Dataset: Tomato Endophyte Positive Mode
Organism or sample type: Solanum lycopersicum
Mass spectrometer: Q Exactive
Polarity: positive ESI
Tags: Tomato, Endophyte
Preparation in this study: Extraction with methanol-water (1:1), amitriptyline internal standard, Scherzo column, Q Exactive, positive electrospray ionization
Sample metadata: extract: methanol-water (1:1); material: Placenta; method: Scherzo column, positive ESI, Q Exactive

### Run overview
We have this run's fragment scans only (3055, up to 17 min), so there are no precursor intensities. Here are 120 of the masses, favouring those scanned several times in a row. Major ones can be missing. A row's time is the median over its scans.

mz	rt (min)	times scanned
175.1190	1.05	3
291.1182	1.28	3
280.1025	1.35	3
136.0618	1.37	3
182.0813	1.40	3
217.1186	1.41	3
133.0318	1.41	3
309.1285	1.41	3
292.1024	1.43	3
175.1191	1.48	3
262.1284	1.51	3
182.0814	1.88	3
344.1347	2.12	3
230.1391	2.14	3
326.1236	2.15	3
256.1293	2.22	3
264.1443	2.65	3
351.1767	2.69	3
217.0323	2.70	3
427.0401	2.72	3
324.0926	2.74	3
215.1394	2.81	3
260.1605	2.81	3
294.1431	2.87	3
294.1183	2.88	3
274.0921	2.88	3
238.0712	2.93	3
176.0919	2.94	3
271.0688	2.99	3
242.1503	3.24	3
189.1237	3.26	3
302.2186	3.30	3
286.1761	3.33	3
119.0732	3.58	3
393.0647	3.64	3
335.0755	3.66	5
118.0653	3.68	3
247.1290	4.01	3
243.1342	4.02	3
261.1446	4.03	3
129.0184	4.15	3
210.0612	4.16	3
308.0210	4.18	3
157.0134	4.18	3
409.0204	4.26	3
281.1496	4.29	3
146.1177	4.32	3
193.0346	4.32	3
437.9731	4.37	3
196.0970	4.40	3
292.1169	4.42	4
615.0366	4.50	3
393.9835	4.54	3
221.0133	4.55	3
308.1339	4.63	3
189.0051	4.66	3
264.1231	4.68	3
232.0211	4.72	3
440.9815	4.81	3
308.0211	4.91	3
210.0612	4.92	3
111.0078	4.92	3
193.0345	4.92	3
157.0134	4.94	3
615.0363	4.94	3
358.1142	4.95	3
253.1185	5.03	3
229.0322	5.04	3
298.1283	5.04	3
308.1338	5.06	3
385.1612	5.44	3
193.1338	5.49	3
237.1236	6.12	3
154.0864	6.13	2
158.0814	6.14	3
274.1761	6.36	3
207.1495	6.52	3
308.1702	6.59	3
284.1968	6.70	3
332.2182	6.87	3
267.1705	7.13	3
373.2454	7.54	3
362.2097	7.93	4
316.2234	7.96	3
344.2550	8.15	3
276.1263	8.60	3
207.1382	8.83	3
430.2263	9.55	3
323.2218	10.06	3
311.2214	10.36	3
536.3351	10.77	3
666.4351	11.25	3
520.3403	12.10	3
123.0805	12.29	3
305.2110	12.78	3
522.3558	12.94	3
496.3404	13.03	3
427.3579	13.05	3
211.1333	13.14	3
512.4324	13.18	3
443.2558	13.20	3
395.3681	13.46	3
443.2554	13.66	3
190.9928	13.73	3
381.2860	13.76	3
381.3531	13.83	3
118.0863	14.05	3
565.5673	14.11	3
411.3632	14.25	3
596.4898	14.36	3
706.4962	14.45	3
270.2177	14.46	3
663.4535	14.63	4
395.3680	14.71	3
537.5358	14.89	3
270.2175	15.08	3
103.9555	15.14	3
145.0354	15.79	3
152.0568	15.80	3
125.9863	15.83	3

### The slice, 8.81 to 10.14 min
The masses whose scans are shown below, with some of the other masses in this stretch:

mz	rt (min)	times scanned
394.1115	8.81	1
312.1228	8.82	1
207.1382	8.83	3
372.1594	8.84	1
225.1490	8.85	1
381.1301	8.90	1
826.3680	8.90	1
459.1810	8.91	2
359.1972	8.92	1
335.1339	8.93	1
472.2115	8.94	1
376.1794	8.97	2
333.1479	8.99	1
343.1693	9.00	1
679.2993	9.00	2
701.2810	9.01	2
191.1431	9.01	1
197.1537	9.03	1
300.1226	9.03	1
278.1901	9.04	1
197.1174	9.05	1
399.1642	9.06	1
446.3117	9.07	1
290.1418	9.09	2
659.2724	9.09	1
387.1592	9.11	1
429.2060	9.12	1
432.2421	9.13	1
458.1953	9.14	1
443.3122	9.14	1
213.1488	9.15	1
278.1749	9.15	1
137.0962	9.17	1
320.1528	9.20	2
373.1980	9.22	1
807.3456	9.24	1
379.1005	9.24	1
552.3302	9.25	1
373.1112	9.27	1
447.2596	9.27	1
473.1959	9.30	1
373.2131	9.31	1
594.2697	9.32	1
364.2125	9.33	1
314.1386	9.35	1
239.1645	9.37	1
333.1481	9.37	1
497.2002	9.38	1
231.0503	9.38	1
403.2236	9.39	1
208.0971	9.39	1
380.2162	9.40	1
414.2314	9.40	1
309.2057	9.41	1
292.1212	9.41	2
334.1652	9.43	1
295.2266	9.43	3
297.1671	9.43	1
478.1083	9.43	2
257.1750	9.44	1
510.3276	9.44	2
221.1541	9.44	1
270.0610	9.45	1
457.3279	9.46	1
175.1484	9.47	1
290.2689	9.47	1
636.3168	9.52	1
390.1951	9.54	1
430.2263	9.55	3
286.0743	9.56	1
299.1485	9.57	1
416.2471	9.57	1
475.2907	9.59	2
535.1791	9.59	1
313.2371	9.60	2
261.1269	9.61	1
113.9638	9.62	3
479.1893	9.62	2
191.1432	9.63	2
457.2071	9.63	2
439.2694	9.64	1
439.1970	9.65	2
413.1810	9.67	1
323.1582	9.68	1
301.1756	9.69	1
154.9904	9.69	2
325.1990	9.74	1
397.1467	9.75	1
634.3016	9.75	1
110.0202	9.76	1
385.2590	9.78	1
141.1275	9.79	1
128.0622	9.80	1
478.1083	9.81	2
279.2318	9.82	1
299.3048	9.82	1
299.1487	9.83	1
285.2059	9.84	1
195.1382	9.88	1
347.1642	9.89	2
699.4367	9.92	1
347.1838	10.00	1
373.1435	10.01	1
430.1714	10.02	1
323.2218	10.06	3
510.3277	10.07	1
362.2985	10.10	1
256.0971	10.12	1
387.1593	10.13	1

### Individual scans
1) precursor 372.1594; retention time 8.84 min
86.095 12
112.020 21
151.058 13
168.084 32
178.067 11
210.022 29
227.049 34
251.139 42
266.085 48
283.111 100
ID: Candidate ion formulas, none certain: C16H26N3O5S+ 0.20. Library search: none.

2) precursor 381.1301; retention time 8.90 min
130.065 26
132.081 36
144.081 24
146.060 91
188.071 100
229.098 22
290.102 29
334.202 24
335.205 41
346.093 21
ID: Likely formula C17H20N2O8 ([M+H]+, ion C17H21N2O8+).
Ranked candidates for C17H20N2O8 [M+H]+: O=C(O)C(Cc1c[nH]c2ccccc12)NC(=O)C1OC(O)C(O)C(O)C1O (in silico): 0.06 | NC(Cc1cn(C2OC(C(=O)O)C(O)C(O)C2O)c2ccccc12)C(=O)O (in silico): 0.04 | none of these: 0.90
Peak assignments: 130.065 C9H8N+ | 132.081 C9H10N+ | 144.081 C10H10N+ | 146.060 C9H8NO+ | 188.071 C11H10NO2+ | 229.098 C13H13N2O2+ | 290.102 C15H16NO5+ | 346.093 C17H16NO7+

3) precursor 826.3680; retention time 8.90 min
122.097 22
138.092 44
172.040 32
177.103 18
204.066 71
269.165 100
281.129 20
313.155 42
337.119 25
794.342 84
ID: Neutral losses: CH4O to 794.342. By mass alone: 138.092 C8H12NO+, 122.097 C8H12N+. No confident formula. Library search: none.

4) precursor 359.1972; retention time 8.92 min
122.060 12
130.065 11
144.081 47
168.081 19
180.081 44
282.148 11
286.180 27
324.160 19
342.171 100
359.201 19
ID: Likely formula C20H26N2O4 ([M+H]+, ion C20H27N2O4+).
Ranked candidates for C20H26N2O4 [M+H]+: O=C(O)CCCCCCCC1NC(C(=O)O)Cc2c1[nH]c1ccccc21 (in silico): 0.17 | none of these: 0.83
Peak assignments: 122.060 C7H8NO+ | 130.065 C9H8N+ | 144.081 C10H10N+ | 168.081 C12H10N+ | 180.081 C13H10N+ | 282.148 C18H20NO2+ | 286.180 C18H24NO2+ | 324.160 C20H22NO3+ | 342.171 C20H24NO4+ | 359.201 C20H27N2O4+ (precursor)

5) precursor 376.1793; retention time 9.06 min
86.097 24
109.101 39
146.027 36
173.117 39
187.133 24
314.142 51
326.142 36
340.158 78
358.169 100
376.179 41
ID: Likely formula C17H29NO6S ([M+H]+, ion C17H30NO6S+).
Peak assignments: 86.097 C5H12N+ | 109.101 C8H13+ | 146.027 C5H8NO2S+ | 173.117 C9H17O3+ | 187.133 C10H19O3+ | 314.142 C15H24NO4S+ | 326.142 C16H24NO4S+ | 340.158 C17H26NO4S+ | 358.169 C17H28NO5S+ | 376.179 C17H30NO6S+ (precursor)

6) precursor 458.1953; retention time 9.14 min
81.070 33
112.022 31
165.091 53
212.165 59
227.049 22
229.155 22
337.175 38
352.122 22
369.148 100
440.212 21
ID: By mass alone: 81.070 C6H9+. Candidate ion formulas, none certain: C20H32N3O7S+ 0.34. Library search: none.

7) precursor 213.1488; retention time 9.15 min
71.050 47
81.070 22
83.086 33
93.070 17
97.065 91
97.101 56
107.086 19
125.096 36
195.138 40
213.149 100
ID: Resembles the [M+H-H2O]+ spectrum of Brassylic acid (O=C(O)CCCCCCCCCCCC(=O)O, m/z 227.1642); the precursor differs by -CH2. 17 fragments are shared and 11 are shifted. That gives C12H21O3+. The formula is firmer than the structure.
Peak assignments: 71.050 C4H7O+ | 81.070 C6H9+ | 83.086 C6H11+ | 93.070 C7H9+ | 97.065 C6H9O+ | 97.101 C7H13+ | 107.086 C8H11+ | 125.096 C8H13O+ | 195.138 C12H19O2+ | 213.149 C12H21O3+ (precursor)

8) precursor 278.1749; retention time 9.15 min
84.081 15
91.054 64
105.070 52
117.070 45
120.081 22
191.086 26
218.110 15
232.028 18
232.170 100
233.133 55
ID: Likely formula C16H23NO3 ([M+H]+, ion C16H24NO3+).
Peak assignments: 84.081 C5H10N+ | 91.054 C7H7+ | 105.070 C8H9+ | 117.070 C9H9+ | 120.081 C8H10N+ | 232.170 C15H22NO+

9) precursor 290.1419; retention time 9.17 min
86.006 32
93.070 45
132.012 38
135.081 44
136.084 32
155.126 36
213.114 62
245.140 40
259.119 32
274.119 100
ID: Likely formula C13H23NO4S ([M+H]+, ion C13H24NO4S+). Class: Carboxylic acids and derivatives. A better scan would help confirm this.
Ranked candidates for C13H23NO4S [M+H]+: COC(=O)CCCCCCCC1NC(C(=O)O)CS1 (in silico): 0.17 | none of these: 0.83
Peak assignments: 86.006 C3H4NS+ | 93.070 C7H9+ | 132.012 C4H6NO2S+ | 135.081 C9H11O+

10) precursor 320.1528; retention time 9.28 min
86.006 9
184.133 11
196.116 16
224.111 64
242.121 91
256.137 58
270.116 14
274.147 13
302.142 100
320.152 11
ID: Likely formula C14H25NO5S ([M+H]+, ion C14H26NO5S+). Class: Carboxylic acids and derivatives.
Peak assignments: 86.006 C3H4NS+ | 184.133 C10H18NO2+ | 196.116 C11H18NS+ | 224.111 C12H18NOS+ | 242.121 C12H20NO2S+ | 256.137 C13H22NO2S+ | 270.116 C13H20NO3S+ | 274.147 C13H24NO3S+ | 302.142 C14H24NO4S+ | 320.152 C14H26NO5S+ (precursor)

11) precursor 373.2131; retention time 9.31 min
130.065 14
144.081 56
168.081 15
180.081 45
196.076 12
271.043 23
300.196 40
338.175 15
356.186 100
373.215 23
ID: Likely formula C21H28N2O4 ([M+H]+, ion C21H29N2O4+).
Ranked candidates for C21H28N2O4 [M+H]+: COC(=O)CCCCCCCC1NC(C(=O)O)Cc2c1[nH]c1ccccc21 (in silico): 0.20 | none of these: 0.80
Peak assignments: 130.065 C9H8N+ | 144.081 C10H10N+ | 168.081 C12H10N+ | 180.081 C13H10N+ | 196.076 C13H10NO+ | 300.196 C19H26NO2+ | 338.175 C21H24NO3+ | 356.186 C21H26NO4+ | 373.215 C21H29N2O4+ (precursor)

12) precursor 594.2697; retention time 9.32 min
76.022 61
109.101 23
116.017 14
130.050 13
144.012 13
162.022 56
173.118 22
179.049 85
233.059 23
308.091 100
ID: Likely formula C25H43N3O11S ([M+H]+, ion C25H44N3O11S+). Class: Carboxylic acids and derivatives.
Peak assignments: 76.022 C2H6NS+ | 109.101 C8H13+ | 116.017 C4H6NOS+ | 130.050 C5H8NO3+ | 144.012 C5H6NO2S+ | 162.022 C5H8NO3S+ | 173.118 C9H17O3+

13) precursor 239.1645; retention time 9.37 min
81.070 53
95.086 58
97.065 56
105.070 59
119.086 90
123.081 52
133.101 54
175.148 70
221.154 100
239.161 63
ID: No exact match. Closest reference: 5-hydroxyculmorin, CC1(C)C(O)CCC2(C)C3C(O)CC2(C)C(O)C31 ([M+H-H2O]+ 237.1849), shifted by +1.9793 (+O -CH2). (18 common, 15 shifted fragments) Ion formula C14H23O3+. The scaffold is a hypothesis.
Peak assignments: 81.070 C6H9+ | 95.086 C7H11+ | 97.065 C6H9O+ | 105.070 C8H9+ | 119.086 C9H11+ | 123.081 C8H11O+ | 133.101 C10H13+ | 175.148 C13H19+ | 221.154 C14H21O2+

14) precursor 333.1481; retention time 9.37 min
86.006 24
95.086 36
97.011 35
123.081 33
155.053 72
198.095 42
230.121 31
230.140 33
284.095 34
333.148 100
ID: Likely formula C14H24N2O5S ([M+H]+, ion C14H25N2O5S+). Class: Carboxylic acids and derivatives.
Ranked candidates for C14H24N2O5S [M+H]+: COC(=O)CCCCCCC1NC(C(=O)NCC(=O)O)CS1 (in silico): 0.13 | none of these: 0.87
Peak assignments: 86.006 C3H4NS+ | 95.086 C7H11+ | 97.011 C5H5S+ | 123.081 C8H11O+ | 155.053 C8H11OS+ | 198.095 C10H16NOS+ | 230.121 C11H20NO2S+ | 230.140 C11H20NO4+ | 284.095 C13H18NO4S+ | 333.148 C14H25N2O5S+ (precursor)

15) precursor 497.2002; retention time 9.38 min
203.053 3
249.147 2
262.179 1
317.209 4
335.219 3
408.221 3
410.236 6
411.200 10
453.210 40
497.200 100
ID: Likely formula C22H34O11 ([M+Na]+, ion C22H34NaO11+).
Peak assignments: 203.053 C6H12NaO6+ | 249.147 C13H22NaO3+ | 317.209 C18H30NaO3+ | 335.219 C18H32NaO4+ | 411.200 C19H32NaO8+ | 453.210 C21H34NaO9+ | 497.200 C22H34NaO11+ (precursor)

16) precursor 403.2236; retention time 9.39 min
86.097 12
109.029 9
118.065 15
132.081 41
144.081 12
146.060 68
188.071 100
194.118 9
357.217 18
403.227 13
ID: Likely formula C22H30N2O5 ([M+H]+, ion C22H31N2O5+). Class: Carboxylic acids and derivatives.
Ranked candidates for C22H30N2O5 [M+H]+: O=C(O)CCCCCCCCCC(=O)NC(Cc1c[nH]c2ccccc12)C(=O)O (in silico): 0.11 | COC(=O)CCCCCCCCC(=O)NC(Cc1c[nH]c2ccccc12)C(=O)O (in silico): 0.04 | CCOC(=O)CCCCCCCC(=O)NC(Cc1c[nH]c2ccccc12)C(=O)O (in silico): 0.03 | none of these: 0.82
Peak assignments: 86.097 C5H12N+ | 109.029 C6H5O2+ | 118.065 C8H8N+ | 132.081 C9H10N+ | 144.081 C10H10N+ | 146.060 C9H8NO+ | 188.071 C11H10NO2+ | 194.118 C11H16NO2+ | 357.217 C21H29N2O3+ | 403.227 C22H31N2O5+ (precursor)

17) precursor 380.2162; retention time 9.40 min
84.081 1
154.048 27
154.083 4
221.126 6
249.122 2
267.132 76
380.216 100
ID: Likely formula C17H31N3O5 ([M+Na]+, ion C17H31N3NaO5+).
Peak assignments: 154.048 C5H9NNaO3+ | 154.083 C6H13NNaO2+ | 221.126 C10H18N2NaO2+ | 267.132 C11H20N2NaO4+ | 380.216 C17H31N3NaO5+ (precursor)

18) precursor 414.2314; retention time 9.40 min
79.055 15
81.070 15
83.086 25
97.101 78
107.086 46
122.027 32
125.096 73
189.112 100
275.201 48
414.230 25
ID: Likely formula C21H35NO5S ([M+H]+, ion C21H36NO5S+).
Ranked candidates for C21H35NO5S [M+H]+: CCC=CCC=CC(CC(=O)CCCCCCCC(=O)O)SCC(N)C(=O)O (in silico): 0.17 | none of these: 0.83
Peak assignments: 79.055 C6H7+ | 81.070 C6H9+ | 83.086 C6H11+ | 97.101 C7H13+ | 107.086 C8H11+ | 122.027 C3H8NO2S+ | 125.096 C8H13O+ | 189.112 C9H17O4+ | 275.201 C18H27O2+ | 414.230 C21H36NO5S+ (precursor)

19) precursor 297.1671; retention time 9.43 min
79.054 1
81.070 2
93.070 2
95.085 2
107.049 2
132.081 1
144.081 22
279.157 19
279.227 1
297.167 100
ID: Ion formula probably C14H26NaO5+. This spectrum alone may not be enough to confirm it.

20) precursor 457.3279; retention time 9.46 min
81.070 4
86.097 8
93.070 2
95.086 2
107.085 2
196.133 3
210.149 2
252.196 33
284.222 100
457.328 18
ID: Ion formula probably C24H45N2O6+.
Peak assignments: 86.097 C5H12N+ | 252.196 C15H26NO2+ | 284.222 C16H30NO3+ | 457.328 C24H45N2O6+ (precursor)

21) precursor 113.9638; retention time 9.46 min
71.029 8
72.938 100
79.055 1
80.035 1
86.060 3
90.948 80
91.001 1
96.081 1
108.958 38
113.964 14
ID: Probably not a sample metabolite as such: iron adduct ion, FeC2H4NO+.

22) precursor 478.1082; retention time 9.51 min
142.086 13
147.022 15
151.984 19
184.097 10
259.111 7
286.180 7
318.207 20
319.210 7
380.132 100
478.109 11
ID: Neutral losses: H3PO4 to 380.132. By mass alone: 142.086 C7H12NO2+. No confident formula. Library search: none.

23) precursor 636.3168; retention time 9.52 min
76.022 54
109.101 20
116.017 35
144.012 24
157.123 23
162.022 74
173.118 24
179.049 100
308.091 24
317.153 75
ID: Likely formula C28H49N3O11S ([M+H]+, ion C28H50N3O11S+). Class: Carboxylic acids and derivatives.
Peak assignments: 76.022 C2H6NS+ | 109.101 C8H13+ | 116.017 C4H6NOS+ | 144.012 C5H6NO2S+ | 157.123 C9H17O2+ | 162.022 C5H8NO3S+ | 173.118 C9H17O3+

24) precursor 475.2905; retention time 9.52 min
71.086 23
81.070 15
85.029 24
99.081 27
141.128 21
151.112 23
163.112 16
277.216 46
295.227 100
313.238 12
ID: Ion formula probably C24H43O9+.
Peak assignments: 71.086 C5H11+ | 81.070 C6H9+ | 85.029 C4H5O2+ | 99.081 C6H11O+ | 141.128 C9H17O+ | 151.112 C10H15O+ | 163.112 C11H15O+ | 277.216 C18H29O2+ | 295.227 C18H31O3+ | 313.238 C18H33O4+

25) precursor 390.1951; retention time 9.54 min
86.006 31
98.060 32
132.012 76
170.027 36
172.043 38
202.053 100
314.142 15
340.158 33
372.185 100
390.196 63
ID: Likely formula C18H31NO6S ([M+H]+, ion C18H32NO6S+).
Peak assignments: 86.006 C3H4NS+ | 98.060 C5H8NO+ | 132.012 C4H6NO2S+ | 170.027 C7H8NO2S+ | 172.043 C7H10NO2S+ | 202.053 C8H12NO3S+ | 314.142 C15H24NO4S+ | 340.158 C17H26NO4S+ | 372.185 C18H30NO5S+ | 390.196 C18H32NO6S+ (precursor)

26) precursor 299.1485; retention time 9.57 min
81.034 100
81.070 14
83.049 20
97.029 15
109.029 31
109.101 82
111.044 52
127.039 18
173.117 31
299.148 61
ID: Ion formula probably C15H23O6+. A better scan would help confirm this.
Peak assignments: 81.034 C5H5O+ | 81.070 C6H9+ | 83.049 C5H7O+ | 97.029 C5H5O2+ | 109.029 C6H5O2+ | 109.101 C8H13+ | 111.044 C6H7O2+ | 127.039 C6H7O3+ | 173.117 C9H17O3+ | 299.148 C15H23O6+ (precursor)

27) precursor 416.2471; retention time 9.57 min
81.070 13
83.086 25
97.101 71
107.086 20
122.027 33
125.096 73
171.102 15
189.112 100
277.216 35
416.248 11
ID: Likely formula C21H37NO5S ([M+H]+, ion C21H38NO5S+).
Ranked candidates for C21H37NO5S [M+H]+: CCCCCC=CC(CC(=O)CCCCCCCC(=O)O)SCC(N)C(=O)O (in silico): 0.15 | none of these: 0.85
Peak assignments: 81.070 C6H9+ | 83.086 C6H11+ | 97.101 C7H13+ | 107.086 C8H11+ | 122.027 C3H8NO2S+ | 125.096 C8H13O+ | 171.102 C9H15O3+ | 189.112 C9H17O4+ | 277.216 C18H29O2+ | 416.248 C21H38NO5S+ (precursor)

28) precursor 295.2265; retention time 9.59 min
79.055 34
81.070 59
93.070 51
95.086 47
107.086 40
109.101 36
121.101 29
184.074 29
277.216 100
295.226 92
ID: Neutral losses: H2O to 277.216. By mass alone: 121.101 C9H13+, 109.101 C8H13+, 107.086 C8H11+, 95.086 C7H11+, 93.070 C7H9+, 81.070 C6H9+, 79.055 C6H7+. No confident formula. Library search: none.

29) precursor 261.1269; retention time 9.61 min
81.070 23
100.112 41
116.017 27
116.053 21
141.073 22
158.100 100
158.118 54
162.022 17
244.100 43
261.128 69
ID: Tentatively 2-[(2-pentyl-1,3-thiazolidine-4-carbonyl)amino]acetic acid, CCCCCC1NC(C(=O)NCC(=O)O)CS1 or a related isomer (C11H20N2O3S, [M+H]+). Class: Carboxylic acids and derivatives.
Peak assignments: 81.070 C6H9+ | 100.112 C6H14N+ | 116.017 C4H6NOS+ | 116.053 C5H10NS+ | 141.073 C8H13S+ | 158.100 C8H16NS+ | 158.118 C8H16NO2+ | 162.022 C5H8NO3S+ | 244.100 C11H18NO3S+ | 261.128 C11H21N2O3S+ (precursor)

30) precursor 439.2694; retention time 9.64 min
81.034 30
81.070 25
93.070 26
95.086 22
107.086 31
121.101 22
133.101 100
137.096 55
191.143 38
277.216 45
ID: Composition C24H39O7+; not identified further. A better scan would help confirm this.
Peak assignments: 81.034 C5H5O+ | 81.070 C6H9+ | 93.070 C7H9+ | 95.086 C7H11+ | 107.086 C8H11+ | 121.101 C9H13+ | 133.101 C10H13+ | 137.096 C9H13O+ | 191.143 C13H19O+ | 277.216 C18H29O2+

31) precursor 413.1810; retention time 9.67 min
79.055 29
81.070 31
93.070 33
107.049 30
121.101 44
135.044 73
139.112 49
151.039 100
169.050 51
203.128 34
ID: Likely formula C20H28O9 ([M+H]+, ion C20H29O9+).
Peak assignments: 79.055 C6H7+ | 81.070 C6H9+ | 93.070 C7H9+ | 107.049 C7H7O+ | 121.101 C9H13+ | 135.044 C8H7O2+ | 139.112 C9H15O+ | 151.039 C8H7O3+ | 169.050 C8H9O4+ | 203.128 C10H19O4+

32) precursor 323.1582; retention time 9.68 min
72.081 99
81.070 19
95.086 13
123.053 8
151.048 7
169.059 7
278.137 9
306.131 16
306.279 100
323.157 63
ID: Likely formula C14H24N2O5 ([M+Na]+, ion C14H24N2NaO5+). Class: Carboxylic acids and derivatives. Another ion of the same compound would help confirm this.
Peak assignments: 72.081 C4H10N+ | 81.070 C6H9+ | 95.086 C7H11+ | 123.053 C4H8N2NaO+ | 151.048 C5H8N2NaO2+ | 169.059 C5H10N2NaO3+ | 278.137 C13H21NNaO4+ | 306.131 C14H21NNaO5+ | 323.157 C14H24N2NaO5+ (precursor)

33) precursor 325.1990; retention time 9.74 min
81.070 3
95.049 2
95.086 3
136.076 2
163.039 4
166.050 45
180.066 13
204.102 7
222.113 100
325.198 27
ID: Composition C16H30NaO5+; not identified further. A better scan would help confirm this. Some main peaks are unassigned, so the spectrum may be mixed.

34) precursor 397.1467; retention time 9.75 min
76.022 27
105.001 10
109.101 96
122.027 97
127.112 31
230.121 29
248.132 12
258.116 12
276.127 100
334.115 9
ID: By mass alone: 127.112 C8H15O+, 109.101 C8H13+. Candidate ion formulas, none certain: C15H29N2O6S2+ 0.11. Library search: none.

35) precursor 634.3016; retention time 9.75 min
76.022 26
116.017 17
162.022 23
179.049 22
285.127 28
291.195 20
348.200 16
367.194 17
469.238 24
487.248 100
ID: Likely formula C28H47N3O11S ([M+H]+, ion C28H48N3O11S+). Class: Carboxylic acids and derivatives.
Peak assignments: 76.022 C2H6NS+ | 116.017 C4H6NOS+ | 162.022 C5H8NO3S+ | 291.195 C18H27O3+ | 348.200 C20H30NO2S+ | 367.194 C20H31O4S+ | 469.238 C23H37N2O6S+ | 487.248 C23H39N2O7S+

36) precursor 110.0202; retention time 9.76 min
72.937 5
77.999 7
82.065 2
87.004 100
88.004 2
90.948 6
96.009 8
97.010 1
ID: Likely inorganic or metal-containing ion. A better scan would help confirm this.

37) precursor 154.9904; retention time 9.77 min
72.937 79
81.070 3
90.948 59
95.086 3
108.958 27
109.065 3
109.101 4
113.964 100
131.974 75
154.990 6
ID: Likely inorganic or metal-containing ion.

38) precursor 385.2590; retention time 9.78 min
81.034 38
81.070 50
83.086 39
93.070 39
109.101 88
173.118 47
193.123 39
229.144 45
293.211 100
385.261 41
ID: Tentatively the lipid MG 18:3;O2 (C21H36O6, [M+H]+).
Peak assignments: 81.034 C5H5O+ | 81.070 C6H9+ | 83.086 C6H11+ | 93.070 C7H9+ | 109.101 C8H13+ | 173.118 C9H17O3+ | 193.123 C12H17O2+ | 229.144 C12H21O4+ | 293.211 C18H29O3+ | 385.261 C21H37O6+ (precursor)

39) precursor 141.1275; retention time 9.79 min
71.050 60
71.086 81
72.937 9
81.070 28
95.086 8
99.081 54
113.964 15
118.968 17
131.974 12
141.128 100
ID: Likely formula C9H16O ([M+H]+, ion C9H17O+).
Ranked candidates for C9H16O [M+H]+: 1-Nonen-4-one, C=CCC(=O)CCCCC: 0.10 | none of these: 0.90
Peak assignments: 71.050 C4H7O+ | 71.086 C5H11+ | 81.070 C6H9+ | 95.086 C7H11+ | 99.081 C6H11O+ | 141.128 C9H17O+ (precursor)

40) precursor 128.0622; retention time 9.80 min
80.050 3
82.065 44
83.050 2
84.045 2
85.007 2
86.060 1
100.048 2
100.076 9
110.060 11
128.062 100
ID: No confident formula. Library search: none.

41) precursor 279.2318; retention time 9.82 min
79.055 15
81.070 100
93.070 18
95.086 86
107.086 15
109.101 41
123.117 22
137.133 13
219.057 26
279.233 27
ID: Probably FA 18:3, C18H30O2, as [M+H]+.
Peak assignments: 79.055 C6H7+ | 81.070 C6H9+ | 93.070 C7H9+ | 95.086 C7H11+ | 107.086 C8H11+ | 109.101 C8H13+ | 123.117 C9H15+ | 137.133 C10H17+ | 279.233 C18H31O2+ (precursor)

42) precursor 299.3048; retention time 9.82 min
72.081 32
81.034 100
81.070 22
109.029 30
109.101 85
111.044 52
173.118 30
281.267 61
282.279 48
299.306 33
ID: Ion formula probably C18H39N2O+. A better scan would help confirm this.
Peak assignments: 72.081 C4H10N+ | 81.034 C5H5O+ | 81.070 C6H9+ | 109.101 C8H13+ | 282.279 C18H36NO+ | 299.306 C18H39N2O+ (precursor)

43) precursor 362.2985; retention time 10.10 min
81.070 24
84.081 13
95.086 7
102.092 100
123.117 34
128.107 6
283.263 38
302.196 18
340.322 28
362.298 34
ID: By mass alone: 123.117 C9H15+, 102.092 C5H12NO+, 95.086 C7H11+, 84.081 C5H10N+, 81.070 C6H9+. No confident formula. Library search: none.

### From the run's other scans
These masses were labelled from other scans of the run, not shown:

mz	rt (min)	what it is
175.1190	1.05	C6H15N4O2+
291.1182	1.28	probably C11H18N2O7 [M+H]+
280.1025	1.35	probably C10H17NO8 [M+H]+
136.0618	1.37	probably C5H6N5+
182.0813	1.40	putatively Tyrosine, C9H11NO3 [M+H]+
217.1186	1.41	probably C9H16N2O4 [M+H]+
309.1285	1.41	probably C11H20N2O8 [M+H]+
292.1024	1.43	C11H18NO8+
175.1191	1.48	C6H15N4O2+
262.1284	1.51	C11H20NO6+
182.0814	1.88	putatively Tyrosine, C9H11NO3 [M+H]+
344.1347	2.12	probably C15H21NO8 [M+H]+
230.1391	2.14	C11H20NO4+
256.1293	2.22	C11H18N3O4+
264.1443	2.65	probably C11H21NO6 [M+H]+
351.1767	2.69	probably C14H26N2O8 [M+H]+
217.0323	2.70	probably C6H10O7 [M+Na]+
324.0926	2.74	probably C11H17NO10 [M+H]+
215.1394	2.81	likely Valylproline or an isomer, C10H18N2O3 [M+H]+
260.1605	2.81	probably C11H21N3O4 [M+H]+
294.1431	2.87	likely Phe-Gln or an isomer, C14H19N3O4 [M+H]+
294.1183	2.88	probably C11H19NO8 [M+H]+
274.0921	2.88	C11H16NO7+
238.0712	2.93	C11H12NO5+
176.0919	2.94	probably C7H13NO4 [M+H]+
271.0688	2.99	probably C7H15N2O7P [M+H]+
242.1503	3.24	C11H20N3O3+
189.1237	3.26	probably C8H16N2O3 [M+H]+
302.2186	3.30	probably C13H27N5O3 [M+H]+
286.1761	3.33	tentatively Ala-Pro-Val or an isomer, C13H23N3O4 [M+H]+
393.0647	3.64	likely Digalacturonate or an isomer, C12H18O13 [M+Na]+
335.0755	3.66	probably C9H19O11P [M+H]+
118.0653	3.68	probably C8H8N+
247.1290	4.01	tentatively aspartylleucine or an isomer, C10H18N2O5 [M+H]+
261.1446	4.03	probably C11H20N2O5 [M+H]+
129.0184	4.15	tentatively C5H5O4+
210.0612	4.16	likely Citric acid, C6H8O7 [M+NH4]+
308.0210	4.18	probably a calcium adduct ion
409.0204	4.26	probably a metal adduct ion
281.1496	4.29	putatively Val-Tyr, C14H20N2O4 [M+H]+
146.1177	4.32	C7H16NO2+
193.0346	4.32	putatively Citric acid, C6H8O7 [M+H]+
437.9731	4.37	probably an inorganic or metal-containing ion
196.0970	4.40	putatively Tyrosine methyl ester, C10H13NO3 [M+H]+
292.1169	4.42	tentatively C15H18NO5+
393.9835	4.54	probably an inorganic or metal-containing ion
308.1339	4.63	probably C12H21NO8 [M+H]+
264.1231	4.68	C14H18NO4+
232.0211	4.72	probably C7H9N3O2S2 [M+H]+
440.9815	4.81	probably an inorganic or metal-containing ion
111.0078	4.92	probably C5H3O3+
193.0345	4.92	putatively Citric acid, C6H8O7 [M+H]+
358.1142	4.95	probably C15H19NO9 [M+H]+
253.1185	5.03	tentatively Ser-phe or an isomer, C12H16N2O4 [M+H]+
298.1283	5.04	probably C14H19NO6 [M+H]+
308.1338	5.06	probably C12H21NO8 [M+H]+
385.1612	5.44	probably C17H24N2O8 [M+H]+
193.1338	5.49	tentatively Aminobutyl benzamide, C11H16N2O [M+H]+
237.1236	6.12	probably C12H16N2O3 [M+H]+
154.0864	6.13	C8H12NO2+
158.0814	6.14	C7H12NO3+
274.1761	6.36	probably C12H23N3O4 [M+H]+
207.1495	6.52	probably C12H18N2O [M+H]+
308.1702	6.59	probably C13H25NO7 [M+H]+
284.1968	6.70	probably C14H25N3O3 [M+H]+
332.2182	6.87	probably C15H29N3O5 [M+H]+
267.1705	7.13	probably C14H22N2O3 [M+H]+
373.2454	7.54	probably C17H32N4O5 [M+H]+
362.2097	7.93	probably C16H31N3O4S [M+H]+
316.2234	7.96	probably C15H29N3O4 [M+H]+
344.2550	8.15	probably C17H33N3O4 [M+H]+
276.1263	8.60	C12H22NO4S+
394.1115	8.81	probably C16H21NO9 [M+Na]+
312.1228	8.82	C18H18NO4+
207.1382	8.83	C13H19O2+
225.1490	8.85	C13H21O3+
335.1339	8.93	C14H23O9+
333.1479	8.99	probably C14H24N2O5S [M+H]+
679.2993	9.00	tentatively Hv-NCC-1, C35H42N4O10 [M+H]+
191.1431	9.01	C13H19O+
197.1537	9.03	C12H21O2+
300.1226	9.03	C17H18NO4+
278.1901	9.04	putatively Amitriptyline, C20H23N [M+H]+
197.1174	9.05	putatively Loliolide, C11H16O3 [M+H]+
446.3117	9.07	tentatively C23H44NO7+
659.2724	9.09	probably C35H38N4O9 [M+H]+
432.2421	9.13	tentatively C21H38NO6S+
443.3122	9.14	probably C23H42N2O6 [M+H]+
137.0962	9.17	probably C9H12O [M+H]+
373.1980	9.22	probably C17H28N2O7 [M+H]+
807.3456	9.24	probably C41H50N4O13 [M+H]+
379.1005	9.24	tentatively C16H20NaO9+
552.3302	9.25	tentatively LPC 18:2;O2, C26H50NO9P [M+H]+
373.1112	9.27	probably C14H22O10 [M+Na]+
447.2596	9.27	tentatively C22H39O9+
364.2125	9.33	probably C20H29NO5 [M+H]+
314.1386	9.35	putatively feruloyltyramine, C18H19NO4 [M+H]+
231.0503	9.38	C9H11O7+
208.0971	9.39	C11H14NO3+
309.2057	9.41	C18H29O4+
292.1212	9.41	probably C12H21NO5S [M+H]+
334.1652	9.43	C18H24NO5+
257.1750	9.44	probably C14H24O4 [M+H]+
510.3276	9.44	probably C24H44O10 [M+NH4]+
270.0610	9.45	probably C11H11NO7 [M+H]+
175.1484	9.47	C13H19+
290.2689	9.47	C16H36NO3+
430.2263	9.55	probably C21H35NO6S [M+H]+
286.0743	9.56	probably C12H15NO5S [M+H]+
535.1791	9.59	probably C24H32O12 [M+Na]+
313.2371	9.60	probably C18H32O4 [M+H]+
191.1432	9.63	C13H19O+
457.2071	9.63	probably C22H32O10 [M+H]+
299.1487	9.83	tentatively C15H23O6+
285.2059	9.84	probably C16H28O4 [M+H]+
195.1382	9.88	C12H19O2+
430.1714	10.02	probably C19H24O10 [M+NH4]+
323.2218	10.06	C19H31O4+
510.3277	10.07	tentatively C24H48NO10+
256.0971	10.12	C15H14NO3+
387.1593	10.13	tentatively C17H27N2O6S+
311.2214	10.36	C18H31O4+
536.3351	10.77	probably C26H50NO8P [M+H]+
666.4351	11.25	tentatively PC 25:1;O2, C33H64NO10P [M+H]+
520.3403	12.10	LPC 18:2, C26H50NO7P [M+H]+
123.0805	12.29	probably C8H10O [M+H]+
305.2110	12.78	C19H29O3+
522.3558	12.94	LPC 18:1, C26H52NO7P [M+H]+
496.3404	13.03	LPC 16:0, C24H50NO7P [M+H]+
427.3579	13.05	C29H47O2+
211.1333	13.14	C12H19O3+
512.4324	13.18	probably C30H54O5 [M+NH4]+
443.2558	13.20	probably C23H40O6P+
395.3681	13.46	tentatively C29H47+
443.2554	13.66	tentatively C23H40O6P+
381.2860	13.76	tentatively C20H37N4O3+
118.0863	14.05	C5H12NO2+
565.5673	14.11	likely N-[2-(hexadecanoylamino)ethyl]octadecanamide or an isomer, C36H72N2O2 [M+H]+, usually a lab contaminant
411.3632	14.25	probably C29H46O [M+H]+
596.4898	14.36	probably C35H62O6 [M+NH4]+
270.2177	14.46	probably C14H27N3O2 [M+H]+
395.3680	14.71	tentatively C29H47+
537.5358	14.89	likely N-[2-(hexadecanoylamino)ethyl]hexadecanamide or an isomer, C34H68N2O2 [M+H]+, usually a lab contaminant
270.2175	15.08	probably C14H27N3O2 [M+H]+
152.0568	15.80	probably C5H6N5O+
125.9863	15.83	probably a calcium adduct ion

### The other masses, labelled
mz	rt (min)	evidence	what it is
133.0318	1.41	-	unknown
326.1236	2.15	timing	probably [M+H-H2O]+ of the molecule that gives 344.1347 (C15H21NO8)
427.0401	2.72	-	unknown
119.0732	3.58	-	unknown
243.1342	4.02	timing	probably [M+H-H2O]+ of the molecule that gives 261.1446 (C11H20N2O5)
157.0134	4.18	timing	probably [M+H-2H2O]+ of the molecule that gives 210.0612 (likely Citric acid)
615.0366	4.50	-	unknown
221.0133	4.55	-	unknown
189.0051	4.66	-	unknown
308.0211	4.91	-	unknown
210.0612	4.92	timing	probably [M+NH4]+ of the molecule that gives 193.0345 (putatively Citric acid)
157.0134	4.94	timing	probably [M+H-2H2O]+ of the molecule that gives 193.0345 (putatively Citric acid)
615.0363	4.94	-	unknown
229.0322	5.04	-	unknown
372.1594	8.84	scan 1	unknown
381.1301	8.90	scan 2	probably C17H20N2O8 [M+H]+
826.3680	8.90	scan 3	unknown
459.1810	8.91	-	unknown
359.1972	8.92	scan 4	probably C20H26N2O4 [M+H]+
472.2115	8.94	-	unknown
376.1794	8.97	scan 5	probably C17H29NO6S [M+H]+
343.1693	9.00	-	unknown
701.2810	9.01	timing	probably [M+Na]+ of the molecule that gives 679.2993 (tentatively Hv-NCC-1)
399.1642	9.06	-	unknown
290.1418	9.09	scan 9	probably C13H23NO4S [M+H]+
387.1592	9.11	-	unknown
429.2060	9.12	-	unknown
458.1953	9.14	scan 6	unknown
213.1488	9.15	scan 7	C12H21O3+
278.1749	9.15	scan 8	probably C16H23NO3 [M+H]+
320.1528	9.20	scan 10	probably C14H25NO5S [M+H]+
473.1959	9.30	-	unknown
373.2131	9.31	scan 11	probably C21H28N2O4 [M+H]+
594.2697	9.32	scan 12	probably C25H43N3O11S [M+H]+
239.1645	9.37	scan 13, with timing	probably [M+H-H2O]+ of the molecule that gives 257.1750 (C14H24O4)
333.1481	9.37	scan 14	probably C14H24N2O5S [M+H]+
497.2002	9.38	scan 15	probably C22H34O11 [M+Na]+
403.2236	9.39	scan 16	probably C22H30N2O5 [M+H]+
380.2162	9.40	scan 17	probably C17H31N3O5 [M+Na]+
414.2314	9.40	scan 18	probably C21H35NO5S [M+H]+
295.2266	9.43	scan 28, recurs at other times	unknown (perhaps background, or a peak's tail)
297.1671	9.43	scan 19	tentatively C14H26NaO5+
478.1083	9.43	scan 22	unknown
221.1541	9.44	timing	probably [M+H-2H2O]+ of the molecule that gives 257.1750 (C14H24O4)
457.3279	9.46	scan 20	tentatively C24H45N2O6+
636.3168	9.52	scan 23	probably C28H49N3O11S [M+H]+
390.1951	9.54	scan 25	probably C18H31NO6S [M+H]+
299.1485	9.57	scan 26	tentatively C15H23O6+
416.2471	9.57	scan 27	probably C21H37NO5S [M+H]+
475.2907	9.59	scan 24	tentatively C24H43O9+
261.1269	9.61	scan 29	tentatively 2-[(2-pentyl-1,3-thiazolidine-4-carbonyl)amino]acetic acid or an isomer, C11H20N2O3S [M+H]+
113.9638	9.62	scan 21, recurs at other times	probably an iron adduct ion (perhaps background, or a peak's tail)
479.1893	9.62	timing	probably [M+Na]+ of the molecule that gives 457.2071 (C22H32O10)
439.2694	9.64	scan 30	probably C24H39O7+
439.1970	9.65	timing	probably [M+H-H2O]+ of the molecule that gives 457.2071 (C22H32O10)
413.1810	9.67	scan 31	probably C20H28O9 [M+H]+
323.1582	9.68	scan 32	probably C14H24N2O5 [M+Na]+
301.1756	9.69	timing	probably [M+H]+ of the molecule that gives 323.1582 (C14H24N2O5)
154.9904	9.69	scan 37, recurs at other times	probably an inorganic or metal-containing ion (perhaps background, or a peak's tail)
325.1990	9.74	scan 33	probably C16H30NaO5+ (the spectrum may be mixed)
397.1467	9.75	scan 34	unknown
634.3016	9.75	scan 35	probably C28H47N3O11S [M+H]+
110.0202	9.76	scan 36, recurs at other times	probably an inorganic or metal-containing ion (perhaps background, or a peak's tail)
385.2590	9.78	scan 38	tentatively MG 18:3;O2, C21H36O6 [M+H]+
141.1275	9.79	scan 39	probably C9H16O [M+H]+
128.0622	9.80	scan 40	unknown
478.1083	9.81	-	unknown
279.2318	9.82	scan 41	likely FA 18:3, C18H30O2 [M+H]+
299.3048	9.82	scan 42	tentatively C18H39N2O+
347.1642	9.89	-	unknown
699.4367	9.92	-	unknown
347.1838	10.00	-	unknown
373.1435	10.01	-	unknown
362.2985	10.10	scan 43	unknown
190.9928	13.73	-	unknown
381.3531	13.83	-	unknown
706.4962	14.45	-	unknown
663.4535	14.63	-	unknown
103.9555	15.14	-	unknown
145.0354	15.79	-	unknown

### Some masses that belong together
- At 2.12 min, 2 masses probably come from one molecule, C15H21NO8: 344.1347 [M+H]+ and 326.1236 [M+H-H2O]+.
- At 4.03 min, 2 masses probably come from one molecule, C11H20N2O5: 261.1446 [M+H]+ and 243.1342 [M+H-H2O]+.
- At 4.16 min, 2 masses probably come from one molecule, likely Citric acid (C6H8O7): 210.0612 [M+NH4]+ and 157.0134 [M+H-2H2O]+.
- At 4.92 min, 3 masses probably come from one molecule, putatively Citric acid (C6H8O7): 193.0345 [M+H]+, 210.0612 [M+NH4]+ and 157.0134 [M+H-2H2O]+.
- At 9.00 min, 2 masses probably come from one molecule, tentatively Hv-NCC-1 (C35H42N4O10): 679.2993 [M+H]+ and 701.2810 [M+Na]+.
- At 9.44 min, 3 masses probably come from one molecule, C14H24O4: 257.1750 [M+H]+, 239.1645 [M+H-H2O]+ and 221.1541 [M+H-2H2O]+.
- At 9.63 min, 3 masses probably come from one molecule, C22H32O10: 457.2071 [M+H]+, 479.1893 [M+Na]+ and 439.1970 [M+H-H2O]+.
- At 9.68 min, 2 masses probably come from one molecule, C14H24N2O5: 323.1582 [M+Na]+ and 301.1756 [M+H]+.